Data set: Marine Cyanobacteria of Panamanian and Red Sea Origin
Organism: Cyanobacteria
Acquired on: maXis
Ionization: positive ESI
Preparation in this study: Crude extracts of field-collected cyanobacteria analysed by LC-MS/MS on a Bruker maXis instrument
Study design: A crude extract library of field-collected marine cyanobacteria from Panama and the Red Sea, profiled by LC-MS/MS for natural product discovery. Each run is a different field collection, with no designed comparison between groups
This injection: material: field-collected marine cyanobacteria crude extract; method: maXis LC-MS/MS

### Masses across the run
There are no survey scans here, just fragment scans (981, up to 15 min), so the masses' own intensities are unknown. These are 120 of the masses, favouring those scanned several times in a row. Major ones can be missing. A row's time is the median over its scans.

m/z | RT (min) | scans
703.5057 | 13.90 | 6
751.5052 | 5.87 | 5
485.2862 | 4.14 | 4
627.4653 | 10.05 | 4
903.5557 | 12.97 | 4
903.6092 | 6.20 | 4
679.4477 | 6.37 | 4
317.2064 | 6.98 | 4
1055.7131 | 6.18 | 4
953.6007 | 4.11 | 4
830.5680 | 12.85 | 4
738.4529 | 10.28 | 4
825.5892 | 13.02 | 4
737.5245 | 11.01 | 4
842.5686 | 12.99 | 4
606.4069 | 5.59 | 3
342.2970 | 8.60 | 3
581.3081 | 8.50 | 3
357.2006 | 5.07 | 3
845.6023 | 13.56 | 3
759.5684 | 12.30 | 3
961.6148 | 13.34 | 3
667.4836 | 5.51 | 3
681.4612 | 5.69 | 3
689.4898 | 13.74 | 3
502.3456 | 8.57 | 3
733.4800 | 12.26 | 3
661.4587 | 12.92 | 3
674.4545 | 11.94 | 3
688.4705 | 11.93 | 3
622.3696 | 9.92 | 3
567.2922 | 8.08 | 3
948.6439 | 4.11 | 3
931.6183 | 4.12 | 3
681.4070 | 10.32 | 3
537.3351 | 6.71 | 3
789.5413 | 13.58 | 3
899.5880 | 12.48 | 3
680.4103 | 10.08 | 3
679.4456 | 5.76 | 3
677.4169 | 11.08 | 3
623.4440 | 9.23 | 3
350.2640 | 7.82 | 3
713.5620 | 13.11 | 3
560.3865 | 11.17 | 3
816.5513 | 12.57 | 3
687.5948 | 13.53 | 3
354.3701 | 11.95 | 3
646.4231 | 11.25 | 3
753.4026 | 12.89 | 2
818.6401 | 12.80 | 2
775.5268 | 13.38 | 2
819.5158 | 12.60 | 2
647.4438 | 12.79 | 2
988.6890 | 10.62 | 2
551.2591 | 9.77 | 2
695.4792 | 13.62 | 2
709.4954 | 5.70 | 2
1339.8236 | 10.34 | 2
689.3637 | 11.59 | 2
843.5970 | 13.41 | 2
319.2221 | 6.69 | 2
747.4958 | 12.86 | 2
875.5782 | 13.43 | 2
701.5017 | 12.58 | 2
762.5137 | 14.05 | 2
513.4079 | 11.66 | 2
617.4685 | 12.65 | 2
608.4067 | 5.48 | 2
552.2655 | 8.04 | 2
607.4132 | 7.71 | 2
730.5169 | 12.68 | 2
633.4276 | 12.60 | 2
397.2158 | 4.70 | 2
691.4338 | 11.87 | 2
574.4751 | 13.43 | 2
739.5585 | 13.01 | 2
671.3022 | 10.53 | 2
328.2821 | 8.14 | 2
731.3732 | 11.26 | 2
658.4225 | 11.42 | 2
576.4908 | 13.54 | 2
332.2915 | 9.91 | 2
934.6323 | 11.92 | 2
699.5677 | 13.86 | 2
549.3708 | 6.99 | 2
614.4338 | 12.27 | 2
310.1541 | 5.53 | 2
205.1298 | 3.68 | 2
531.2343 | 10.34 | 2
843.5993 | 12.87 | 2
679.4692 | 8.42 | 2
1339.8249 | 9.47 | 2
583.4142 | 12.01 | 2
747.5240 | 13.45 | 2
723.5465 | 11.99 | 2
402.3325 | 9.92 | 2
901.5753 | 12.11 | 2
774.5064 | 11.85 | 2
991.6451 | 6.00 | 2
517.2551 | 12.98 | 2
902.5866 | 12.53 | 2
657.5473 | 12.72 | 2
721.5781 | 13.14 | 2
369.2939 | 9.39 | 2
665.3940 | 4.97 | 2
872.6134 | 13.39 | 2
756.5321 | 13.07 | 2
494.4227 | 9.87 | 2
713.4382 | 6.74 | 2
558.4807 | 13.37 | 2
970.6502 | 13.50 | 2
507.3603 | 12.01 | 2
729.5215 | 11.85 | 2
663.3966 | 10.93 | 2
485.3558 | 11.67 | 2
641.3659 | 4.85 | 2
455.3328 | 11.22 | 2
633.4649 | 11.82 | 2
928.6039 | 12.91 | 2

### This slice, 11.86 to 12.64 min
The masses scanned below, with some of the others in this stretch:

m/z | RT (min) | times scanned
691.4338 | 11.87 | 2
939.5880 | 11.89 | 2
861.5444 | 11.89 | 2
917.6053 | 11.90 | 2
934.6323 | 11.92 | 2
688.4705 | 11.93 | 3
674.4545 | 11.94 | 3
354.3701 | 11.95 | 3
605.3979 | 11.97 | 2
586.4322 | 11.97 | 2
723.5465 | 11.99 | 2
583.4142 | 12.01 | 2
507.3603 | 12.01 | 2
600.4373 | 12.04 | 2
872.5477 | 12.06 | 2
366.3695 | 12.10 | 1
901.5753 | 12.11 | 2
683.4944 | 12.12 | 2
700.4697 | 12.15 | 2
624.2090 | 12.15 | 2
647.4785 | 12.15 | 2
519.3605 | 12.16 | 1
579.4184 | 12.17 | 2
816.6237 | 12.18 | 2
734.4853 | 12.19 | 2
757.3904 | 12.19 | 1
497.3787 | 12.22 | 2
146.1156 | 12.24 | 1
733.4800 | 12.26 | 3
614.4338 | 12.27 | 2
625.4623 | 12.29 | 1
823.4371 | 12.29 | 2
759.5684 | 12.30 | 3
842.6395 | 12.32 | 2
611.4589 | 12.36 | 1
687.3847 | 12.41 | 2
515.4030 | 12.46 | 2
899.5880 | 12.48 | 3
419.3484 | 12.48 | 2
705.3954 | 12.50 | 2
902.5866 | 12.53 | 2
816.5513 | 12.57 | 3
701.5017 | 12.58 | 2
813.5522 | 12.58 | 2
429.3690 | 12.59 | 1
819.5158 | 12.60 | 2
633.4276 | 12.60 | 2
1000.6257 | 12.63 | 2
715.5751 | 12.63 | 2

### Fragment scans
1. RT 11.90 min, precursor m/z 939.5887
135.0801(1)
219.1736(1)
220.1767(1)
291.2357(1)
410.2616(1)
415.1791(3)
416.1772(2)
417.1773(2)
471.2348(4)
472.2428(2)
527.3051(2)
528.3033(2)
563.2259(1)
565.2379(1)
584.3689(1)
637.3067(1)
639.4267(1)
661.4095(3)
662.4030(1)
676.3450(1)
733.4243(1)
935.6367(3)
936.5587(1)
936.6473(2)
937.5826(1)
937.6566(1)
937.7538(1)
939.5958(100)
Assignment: C56H84NaO10+; most likely C56H84O10 as [M+Na]+. No structure assigned. This scan alone may not settle the call. (p = 0.74).
Peak formulas, by exact mass: 135.0801 C9H11O+; 415.1791 C23H27O7+; 527.3051 C31H43O7+; 939.5958 C56H84NaO10+ (precursor)
Ranked candidates for C56H84O10 [M+Na]+: CC(C)(C)c1cc(CCC(=O)OCC(CO)(COC(=O)CCc2cc(C(C)(C)C)c(O)c(C(C)(C)C)c2)COC(=O)CCc2cc(C(C)(C)C)c(O)c(C(C)(C)C)c2)cc(C(C)(C)C)c1O (0.31); COCC(COC(=O)CCc1cc(C(C)C)c(O)c(C(C)(C)C)c1)(COC(=O)CCc1cc(C(C)(C)C)c(O)c(C(C)(C)C)c1)COC(=O)CCc1cc(C(C)(C)C)c(O)c(C(C)(C)C)c1 (0.05); not listed (0.64)

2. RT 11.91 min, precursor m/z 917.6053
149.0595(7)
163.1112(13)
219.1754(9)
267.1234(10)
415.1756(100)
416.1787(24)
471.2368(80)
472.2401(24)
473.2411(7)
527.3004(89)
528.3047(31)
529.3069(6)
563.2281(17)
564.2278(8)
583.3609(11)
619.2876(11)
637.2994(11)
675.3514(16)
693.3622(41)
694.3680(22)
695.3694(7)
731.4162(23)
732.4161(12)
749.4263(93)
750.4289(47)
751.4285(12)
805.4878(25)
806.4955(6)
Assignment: Comes out with scan 1, and the two masses fit one molecule, C56H84O10, as [M+Na]+ there and [M+H]+ here. The ion is then C56H85O10+.
Peak formulas, by exact mass: 149.0595 C9H9O2+; 163.1112 C11H15O+; 219.1754 C15H23O+; 267.1234 C14H19O5+; 415.1756 C23H27O7+; 527.3004 C31H43O7+; 563.2281 C32H35O9+; 583.3609 C35H51O7+; 619.2876 C36H43O9+; 637.2994 C36H45O10+; 675.3514 C40H51O9+; 693.3622 C40H53O10+; 731.4162 C44H59O9+ (loss of C12H26O); 749.4263 C44H61O10+ (loss of C12H24); 805.4878 C48H69O10+ (loss of C8H16)

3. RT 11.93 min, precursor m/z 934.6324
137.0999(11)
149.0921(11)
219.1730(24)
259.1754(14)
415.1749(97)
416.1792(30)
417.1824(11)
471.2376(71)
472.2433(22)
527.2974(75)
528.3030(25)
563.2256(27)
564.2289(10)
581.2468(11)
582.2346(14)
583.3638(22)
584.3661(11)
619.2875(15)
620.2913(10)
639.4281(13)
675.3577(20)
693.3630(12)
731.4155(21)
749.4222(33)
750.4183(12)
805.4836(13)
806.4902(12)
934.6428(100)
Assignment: Comes out with scan 1, and the two masses fit one molecule, C56H84O10, as [M+Na]+ there and [M+NH4]+ here. The ion is then C56H88NO10+.
Peak formulas, by exact mass: 219.1730 C15H23O+; 415.1749 C23H27O7+; 527.2974 C31H43O7+; 582.2346 C31H36NO10+; 583.3638 C35H51O7+; 639.4281 C39H59O7+; 693.3630 C40H53O10+; 749.4222 C44H61O10+ (loss of C12H27N); 750.4183 C43H60NO10+ (loss of C13H28); 805.4836 C48H69O10+ (loss of C8H19N); 806.4902 C47H68NO10+ (loss of C9H20); 934.6428 C56H88NO10+ (precursor)

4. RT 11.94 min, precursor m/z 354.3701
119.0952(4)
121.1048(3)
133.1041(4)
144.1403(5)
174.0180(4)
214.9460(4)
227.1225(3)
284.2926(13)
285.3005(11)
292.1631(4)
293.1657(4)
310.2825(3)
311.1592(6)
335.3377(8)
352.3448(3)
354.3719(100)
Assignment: Tentatively amylamine-C18:0, CCCCCCCCCCCCCCCCCC(=O)NCCCCC or a related isomer (C23H47NO, [M+H]+).

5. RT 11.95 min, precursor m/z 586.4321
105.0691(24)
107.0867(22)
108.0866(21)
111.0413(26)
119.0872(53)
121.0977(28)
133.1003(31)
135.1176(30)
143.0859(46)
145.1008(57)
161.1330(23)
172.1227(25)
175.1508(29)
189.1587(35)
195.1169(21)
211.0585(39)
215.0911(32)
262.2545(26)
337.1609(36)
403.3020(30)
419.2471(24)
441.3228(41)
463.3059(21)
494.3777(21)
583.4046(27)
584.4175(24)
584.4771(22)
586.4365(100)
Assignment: Best ion formula, uncertain: C32H60NO8+. This ion alone may not settle the call. (p = 0.60).
Peak formulas, by exact mass: 105.0691 C8H9+; 107.0867 C8H11+; 119.0872 C9H11+; 133.1003 C10H13+; 135.1176 C10H15+; 143.0859 C11H11+; 145.1008 C11H13+; 161.1330 C12H17+; 195.1169 C15H15+; 211.0585 C10H11O5+; 215.0911 C10H15O5+; 262.2545 C18H32N+; 403.3020 C22H43O6+ (loss of C10H17NO2); 441.3228 C25H45O6+ (loss of C7H15NO2); 586.4365 C32H60NO8+ (precursor)

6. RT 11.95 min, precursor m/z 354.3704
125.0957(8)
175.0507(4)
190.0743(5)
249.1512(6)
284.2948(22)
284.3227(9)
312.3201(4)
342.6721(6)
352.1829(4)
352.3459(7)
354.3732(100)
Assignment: Best ion formula, uncertain: C23H48NO+. This scan alone may not settle the call.

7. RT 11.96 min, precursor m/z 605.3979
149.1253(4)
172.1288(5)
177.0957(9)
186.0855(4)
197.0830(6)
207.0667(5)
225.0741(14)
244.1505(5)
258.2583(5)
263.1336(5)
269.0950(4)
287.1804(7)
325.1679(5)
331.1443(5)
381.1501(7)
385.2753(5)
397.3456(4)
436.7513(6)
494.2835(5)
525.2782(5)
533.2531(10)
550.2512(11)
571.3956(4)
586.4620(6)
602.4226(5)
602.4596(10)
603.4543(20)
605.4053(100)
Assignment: Best ion formula, uncertain: C33H58NaO8+. This scan alone may not settle the call.

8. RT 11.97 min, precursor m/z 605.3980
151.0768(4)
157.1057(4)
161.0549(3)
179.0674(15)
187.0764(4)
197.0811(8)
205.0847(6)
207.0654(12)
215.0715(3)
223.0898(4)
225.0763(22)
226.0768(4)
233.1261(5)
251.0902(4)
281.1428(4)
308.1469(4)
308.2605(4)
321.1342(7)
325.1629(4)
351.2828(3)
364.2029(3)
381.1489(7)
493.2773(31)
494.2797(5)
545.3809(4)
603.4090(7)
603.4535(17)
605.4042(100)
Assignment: Best ion formula, uncertain: C33H58NaO8+. This scan alone may not settle the call. (p = 0.71).
Peak formulas, by exact mass: 151.0768 C9H11O2+; 179.0674 C8H12NaO3+; 187.0764 C12H11O2+; 197.0811 C10H13O4+; 207.0654 C11H11O4+; 215.0715 C13H11O3+; 225.0763 C11H13O5+; 381.1489 C17H26NaO8+; 493.2773 C25H42NaO8+ (loss of C8H16); 545.3809 C31H54NaO6+ (loss of C2H4O2); 605.4042 C33H58NaO8+ (precursor)

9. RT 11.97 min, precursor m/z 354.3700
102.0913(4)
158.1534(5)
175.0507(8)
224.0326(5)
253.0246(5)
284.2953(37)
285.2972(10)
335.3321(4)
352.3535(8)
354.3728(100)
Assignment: Likely amylamine-C18:0, CCCCCCCCCCCCCCCCCC(=O)NCCCCC or a close isomer (C23H47NO, [M+H]+). (p = 0.72).
Peak formulas, by exact mass: 102.0913 C5H12NO+; 158.1534 C9H20NO+ (loss of C14H28); 284.2953 C18H38NO+ (loss of C5H10); 354.3728 C23H48NO+ (precursor)
Ranked candidates for C23H47NO [M+H]+: amylamine-C18:0, CCCCCCCCCCCCCCCCCC(=O)NCCCCC (0.23); N-octadecylpentanamide, CCCCCCCCCCCCCCCCCCNC(=O)CCCC (0.04); N-(3-methylbutyl)octadecanamide, CCCCCCCCCCCCCCCCCC(=O)NCCC(C)C (0.04); not listed (0.69)

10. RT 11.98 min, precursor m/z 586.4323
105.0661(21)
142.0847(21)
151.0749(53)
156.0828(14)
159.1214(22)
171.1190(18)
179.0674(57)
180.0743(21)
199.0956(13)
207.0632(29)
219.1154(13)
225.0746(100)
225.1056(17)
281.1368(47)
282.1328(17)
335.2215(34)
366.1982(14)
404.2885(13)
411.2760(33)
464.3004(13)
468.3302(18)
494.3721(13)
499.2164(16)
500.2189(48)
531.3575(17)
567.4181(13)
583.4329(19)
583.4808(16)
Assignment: Best ion formula, uncertain: C32H60NO8+. This ion alone may not settle the call.

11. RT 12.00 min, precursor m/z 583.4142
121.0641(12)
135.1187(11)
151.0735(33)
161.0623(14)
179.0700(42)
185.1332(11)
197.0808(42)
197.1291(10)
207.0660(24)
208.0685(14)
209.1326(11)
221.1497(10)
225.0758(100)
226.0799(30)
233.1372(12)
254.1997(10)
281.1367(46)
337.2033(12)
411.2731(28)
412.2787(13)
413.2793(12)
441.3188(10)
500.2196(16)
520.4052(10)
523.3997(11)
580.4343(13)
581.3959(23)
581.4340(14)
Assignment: Best ion formula, uncertain: C40H55O3+. This spectrum alone may not be enough to confirm it. Much of the strong signal is not assigned to this ion.

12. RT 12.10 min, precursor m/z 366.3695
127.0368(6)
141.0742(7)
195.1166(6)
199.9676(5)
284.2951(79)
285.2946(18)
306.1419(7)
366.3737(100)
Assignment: Tentatively N-cyclohexyloctadecanamide, CCCCCCCCCCCCCCCCCC(=O)NC1CCCCC1 or a related isomer (C24H47NO, [M+H]+). (p = 0.55).
Peak formulas, by exact mass: 284.2951 C18H38NO+ (loss of C6H10); 366.3737 C24H48NO+ (precursor)

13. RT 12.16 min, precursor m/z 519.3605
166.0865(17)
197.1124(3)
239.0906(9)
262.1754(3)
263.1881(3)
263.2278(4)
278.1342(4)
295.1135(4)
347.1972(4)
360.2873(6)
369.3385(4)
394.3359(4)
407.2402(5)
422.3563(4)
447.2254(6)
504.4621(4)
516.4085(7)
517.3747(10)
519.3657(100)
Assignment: Best ion formula, uncertain: C29H52NaO6+. This scan alone may not settle the call.

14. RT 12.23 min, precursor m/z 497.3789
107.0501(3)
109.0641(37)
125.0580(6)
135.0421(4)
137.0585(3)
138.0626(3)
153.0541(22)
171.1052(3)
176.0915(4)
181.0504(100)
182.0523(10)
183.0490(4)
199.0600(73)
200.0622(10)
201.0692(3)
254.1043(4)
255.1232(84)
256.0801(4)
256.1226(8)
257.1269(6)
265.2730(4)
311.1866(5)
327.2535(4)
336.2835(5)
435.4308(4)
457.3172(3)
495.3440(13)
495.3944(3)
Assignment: Best ion formula, uncertain: C29H53O6+. This scan alone may not settle the call. (p = 0.66).
Peak formulas, by exact mass: 109.0641 C7H9O+; 125.0580 C7H9O2+; 153.0541 C8H9O3+; 181.0504 C9H9O4+; 199.0600 C9H11O5+; 255.1232 C13H19O5+; 311.1866 C17H27O5+ (loss of C12H26O)

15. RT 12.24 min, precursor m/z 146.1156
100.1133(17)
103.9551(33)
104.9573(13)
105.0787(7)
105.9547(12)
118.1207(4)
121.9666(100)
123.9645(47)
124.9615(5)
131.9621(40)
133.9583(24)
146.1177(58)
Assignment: Best ion formula, uncertain: C7H16NO2+. Much of the strong signal is not assigned to this ion.

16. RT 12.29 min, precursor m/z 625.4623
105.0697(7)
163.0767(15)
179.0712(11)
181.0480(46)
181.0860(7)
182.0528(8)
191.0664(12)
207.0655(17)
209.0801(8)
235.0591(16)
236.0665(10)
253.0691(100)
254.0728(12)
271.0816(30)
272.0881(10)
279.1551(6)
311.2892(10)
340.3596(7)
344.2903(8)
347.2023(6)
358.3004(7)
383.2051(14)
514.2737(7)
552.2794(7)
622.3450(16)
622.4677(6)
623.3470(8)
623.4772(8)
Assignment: Best ion formula, uncertain: C36H65O8+. (p = 0.59).
Peak formulas, by exact mass: 105.0697 C8H9+; 163.0767 C10H11O2+; 179.0712 C10H11O3+; 181.0480 C9H9O4+; 181.0860 C10H13O3+; 207.0655 C11H11O4+; 209.0801 C11H13O4+; 235.0591 C12H11O5+; 253.0691 C12H13O6+; 271.0816 C12H15O7+; 383.2051 C20H31O7+

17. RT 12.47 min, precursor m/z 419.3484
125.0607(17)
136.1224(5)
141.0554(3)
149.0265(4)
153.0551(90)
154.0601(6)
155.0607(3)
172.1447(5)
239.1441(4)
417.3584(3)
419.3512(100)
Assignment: C27H47O3+; most likely C27H46O3 as [M+H]+. No structure assigned. (p = 0.89).
Peak formulas, by exact mass: 125.0607 C7H9O2+; 153.0551 C8H9O3+; 419.3512 C27H47O3+ (precursor)
Ranked candidates for C27H46O3 [M+H]+: CCCCCCCCCCCCCCCCCCCCC1=CC(=O)C=C(OC)C1=O (in silico) (0.08); COc1c(O)cc(O)cc1CCC(C)CCCC(C)CCCC(C)CCC=C(C)C (0.04); not listed (0.88)

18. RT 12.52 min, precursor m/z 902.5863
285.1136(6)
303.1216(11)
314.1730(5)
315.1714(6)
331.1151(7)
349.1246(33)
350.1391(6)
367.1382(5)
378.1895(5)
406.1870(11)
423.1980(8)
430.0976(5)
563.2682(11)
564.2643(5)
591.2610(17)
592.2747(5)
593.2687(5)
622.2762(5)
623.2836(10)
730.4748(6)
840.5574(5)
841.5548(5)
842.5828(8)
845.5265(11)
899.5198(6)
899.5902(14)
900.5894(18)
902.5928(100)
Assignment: Best ion formula, uncertain: C56H77N4O6+. What was isolated is the M+1 isotope of that ion. (p = 0.65)

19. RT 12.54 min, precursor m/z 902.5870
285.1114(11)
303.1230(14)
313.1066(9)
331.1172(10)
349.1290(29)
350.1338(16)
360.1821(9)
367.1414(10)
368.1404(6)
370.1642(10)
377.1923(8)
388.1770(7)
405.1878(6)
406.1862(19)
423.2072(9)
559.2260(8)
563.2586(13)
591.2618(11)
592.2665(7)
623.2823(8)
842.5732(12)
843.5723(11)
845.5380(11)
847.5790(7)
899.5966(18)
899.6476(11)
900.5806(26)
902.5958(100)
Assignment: Best ion formula, uncertain: C56H77N4O6+. What was isolated is the M+1 isotope of that ion. (p = 0.56)

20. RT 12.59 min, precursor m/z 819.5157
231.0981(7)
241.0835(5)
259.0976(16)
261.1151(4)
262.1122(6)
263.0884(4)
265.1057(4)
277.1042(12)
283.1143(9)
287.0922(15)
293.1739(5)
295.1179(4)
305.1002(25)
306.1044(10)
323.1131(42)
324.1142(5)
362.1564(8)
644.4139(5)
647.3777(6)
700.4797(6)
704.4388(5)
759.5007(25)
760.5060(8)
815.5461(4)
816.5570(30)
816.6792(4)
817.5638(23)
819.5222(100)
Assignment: C44H76NaO12+; most likely C44H76O12 as [M+Na]+. No structure assigned. (p = 0.75).
Peak formulas, by exact mass: 231.0981 C12H16NaO3+; 259.0976 C15H15O4+; 261.1151 C15H17O4+; 647.3777 C34H56NaO10+ (loss of C10H20O2); 759.5007 C42H72NaO10+ (loss of C2H4O2); 819.5222 C44H76NaO12+ (precursor)

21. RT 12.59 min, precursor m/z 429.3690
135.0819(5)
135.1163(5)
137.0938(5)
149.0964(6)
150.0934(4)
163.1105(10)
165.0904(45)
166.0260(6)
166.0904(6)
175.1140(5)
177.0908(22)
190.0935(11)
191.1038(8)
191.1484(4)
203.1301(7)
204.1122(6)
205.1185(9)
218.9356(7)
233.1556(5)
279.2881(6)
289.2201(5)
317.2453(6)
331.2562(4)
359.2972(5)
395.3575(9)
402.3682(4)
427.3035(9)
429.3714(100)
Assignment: Best ion formula, uncertain: C29H49O2+. (p = 0.72).
Peak formulas, by exact mass: 135.0819 C9H11O+; 135.1163 C10H15+; 149.0964 C10H13O+; 163.1105 C11H15O+; 165.0904 C10H13O2+; 177.0908 C11H13O2+; 233.1556 C15H21O2+ (loss of C14H28); 317.2453 C21H33O2+ (loss of C8H16); 359.2972 C24H39O2+ (loss of C5H10); 429.3714 C29H49O2+ (precursor)

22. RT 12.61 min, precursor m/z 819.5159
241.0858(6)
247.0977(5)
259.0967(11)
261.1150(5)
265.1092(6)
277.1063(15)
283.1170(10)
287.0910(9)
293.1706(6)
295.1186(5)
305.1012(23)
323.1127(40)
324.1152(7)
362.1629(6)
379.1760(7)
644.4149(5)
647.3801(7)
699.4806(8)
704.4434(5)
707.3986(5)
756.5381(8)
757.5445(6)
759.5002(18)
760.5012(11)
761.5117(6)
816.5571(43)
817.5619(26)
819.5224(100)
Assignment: C44H76NaO12+; most likely C44H76O12 as [M+Na]+. No structure assigned. (p = 0.77).
Peak formulas, by exact mass: 247.0977 C14H15O4+; 261.1150 C15H17O4+; 265.1092 C14H17O5+; 293.1706 C15H26NaO4+; 647.3801 C34H56NaO10+ (loss of C10H20O2); 707.3986 C36H60NaO12+ (loss of C8H16); 759.5002 C42H72NaO10+ (loss of C2H4O2); 819.5224 C44H76NaO12+ (precursor)

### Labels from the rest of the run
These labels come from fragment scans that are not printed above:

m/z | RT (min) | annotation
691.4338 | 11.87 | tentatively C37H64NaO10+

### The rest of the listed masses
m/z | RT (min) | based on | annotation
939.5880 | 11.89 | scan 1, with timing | probably [M+Na]+ of the molecule that gives 934.6323 (C56H84O10)
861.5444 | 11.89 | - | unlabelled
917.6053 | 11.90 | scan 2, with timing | probably [M+H]+ of the molecule that gives 934.6323 (C56H84O10)
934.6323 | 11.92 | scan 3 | probably C56H84O10 [M+NH4]+
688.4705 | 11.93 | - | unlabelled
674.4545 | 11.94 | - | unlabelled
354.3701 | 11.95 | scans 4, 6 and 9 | likely amylamine-C18:0 or an isomer, C23H47NO [M+H]+
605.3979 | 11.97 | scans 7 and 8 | tentatively C33H58NaO8+
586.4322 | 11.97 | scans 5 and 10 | tentatively C32H60NO8+
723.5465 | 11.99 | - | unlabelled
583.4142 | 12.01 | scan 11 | tentatively C40H55O3+ (the spectrum may be mixed)
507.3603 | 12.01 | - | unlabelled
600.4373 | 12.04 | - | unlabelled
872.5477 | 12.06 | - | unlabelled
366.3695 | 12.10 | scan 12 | tentatively N-cyclohexyloctadecanamide or an isomer, C24H47NO [M+H]+, usually a lab contaminant
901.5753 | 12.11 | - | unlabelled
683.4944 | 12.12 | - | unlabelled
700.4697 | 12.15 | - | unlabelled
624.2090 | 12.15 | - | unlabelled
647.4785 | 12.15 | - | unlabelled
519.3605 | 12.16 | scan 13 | tentatively C29H52NaO6+
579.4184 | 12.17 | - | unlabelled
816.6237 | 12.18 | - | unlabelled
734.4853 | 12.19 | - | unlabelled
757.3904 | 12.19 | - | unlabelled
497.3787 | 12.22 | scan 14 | tentatively C29H53O6+
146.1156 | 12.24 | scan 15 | tentatively C7H16NO2+ (the spectrum may be mixed)
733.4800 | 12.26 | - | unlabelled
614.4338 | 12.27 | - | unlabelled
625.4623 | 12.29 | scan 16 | tentatively C36H65O8+
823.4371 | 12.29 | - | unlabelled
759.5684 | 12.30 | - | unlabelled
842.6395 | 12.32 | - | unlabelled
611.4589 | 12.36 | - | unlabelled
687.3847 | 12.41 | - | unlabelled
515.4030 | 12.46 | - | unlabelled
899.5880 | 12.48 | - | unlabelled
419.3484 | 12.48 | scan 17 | probably C27H46O3 [M+H]+
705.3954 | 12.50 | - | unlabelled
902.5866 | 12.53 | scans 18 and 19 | perhaps an isotope peak of C56H77N4O6+
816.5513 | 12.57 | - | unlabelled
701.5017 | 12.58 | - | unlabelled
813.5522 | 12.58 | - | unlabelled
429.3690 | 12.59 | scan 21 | tentatively C29H49O2+
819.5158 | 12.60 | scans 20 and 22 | probably C44H76O12 [M+Na]+
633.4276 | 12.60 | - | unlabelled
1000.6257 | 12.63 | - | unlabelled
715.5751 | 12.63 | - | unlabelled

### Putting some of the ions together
- At 11.92 min, 3 masses probably come from one molecule, C56H84O10: 934.6323 [M+NH4]+, 917.6053 [M+H]+ and 939.5880 [M+Na]+.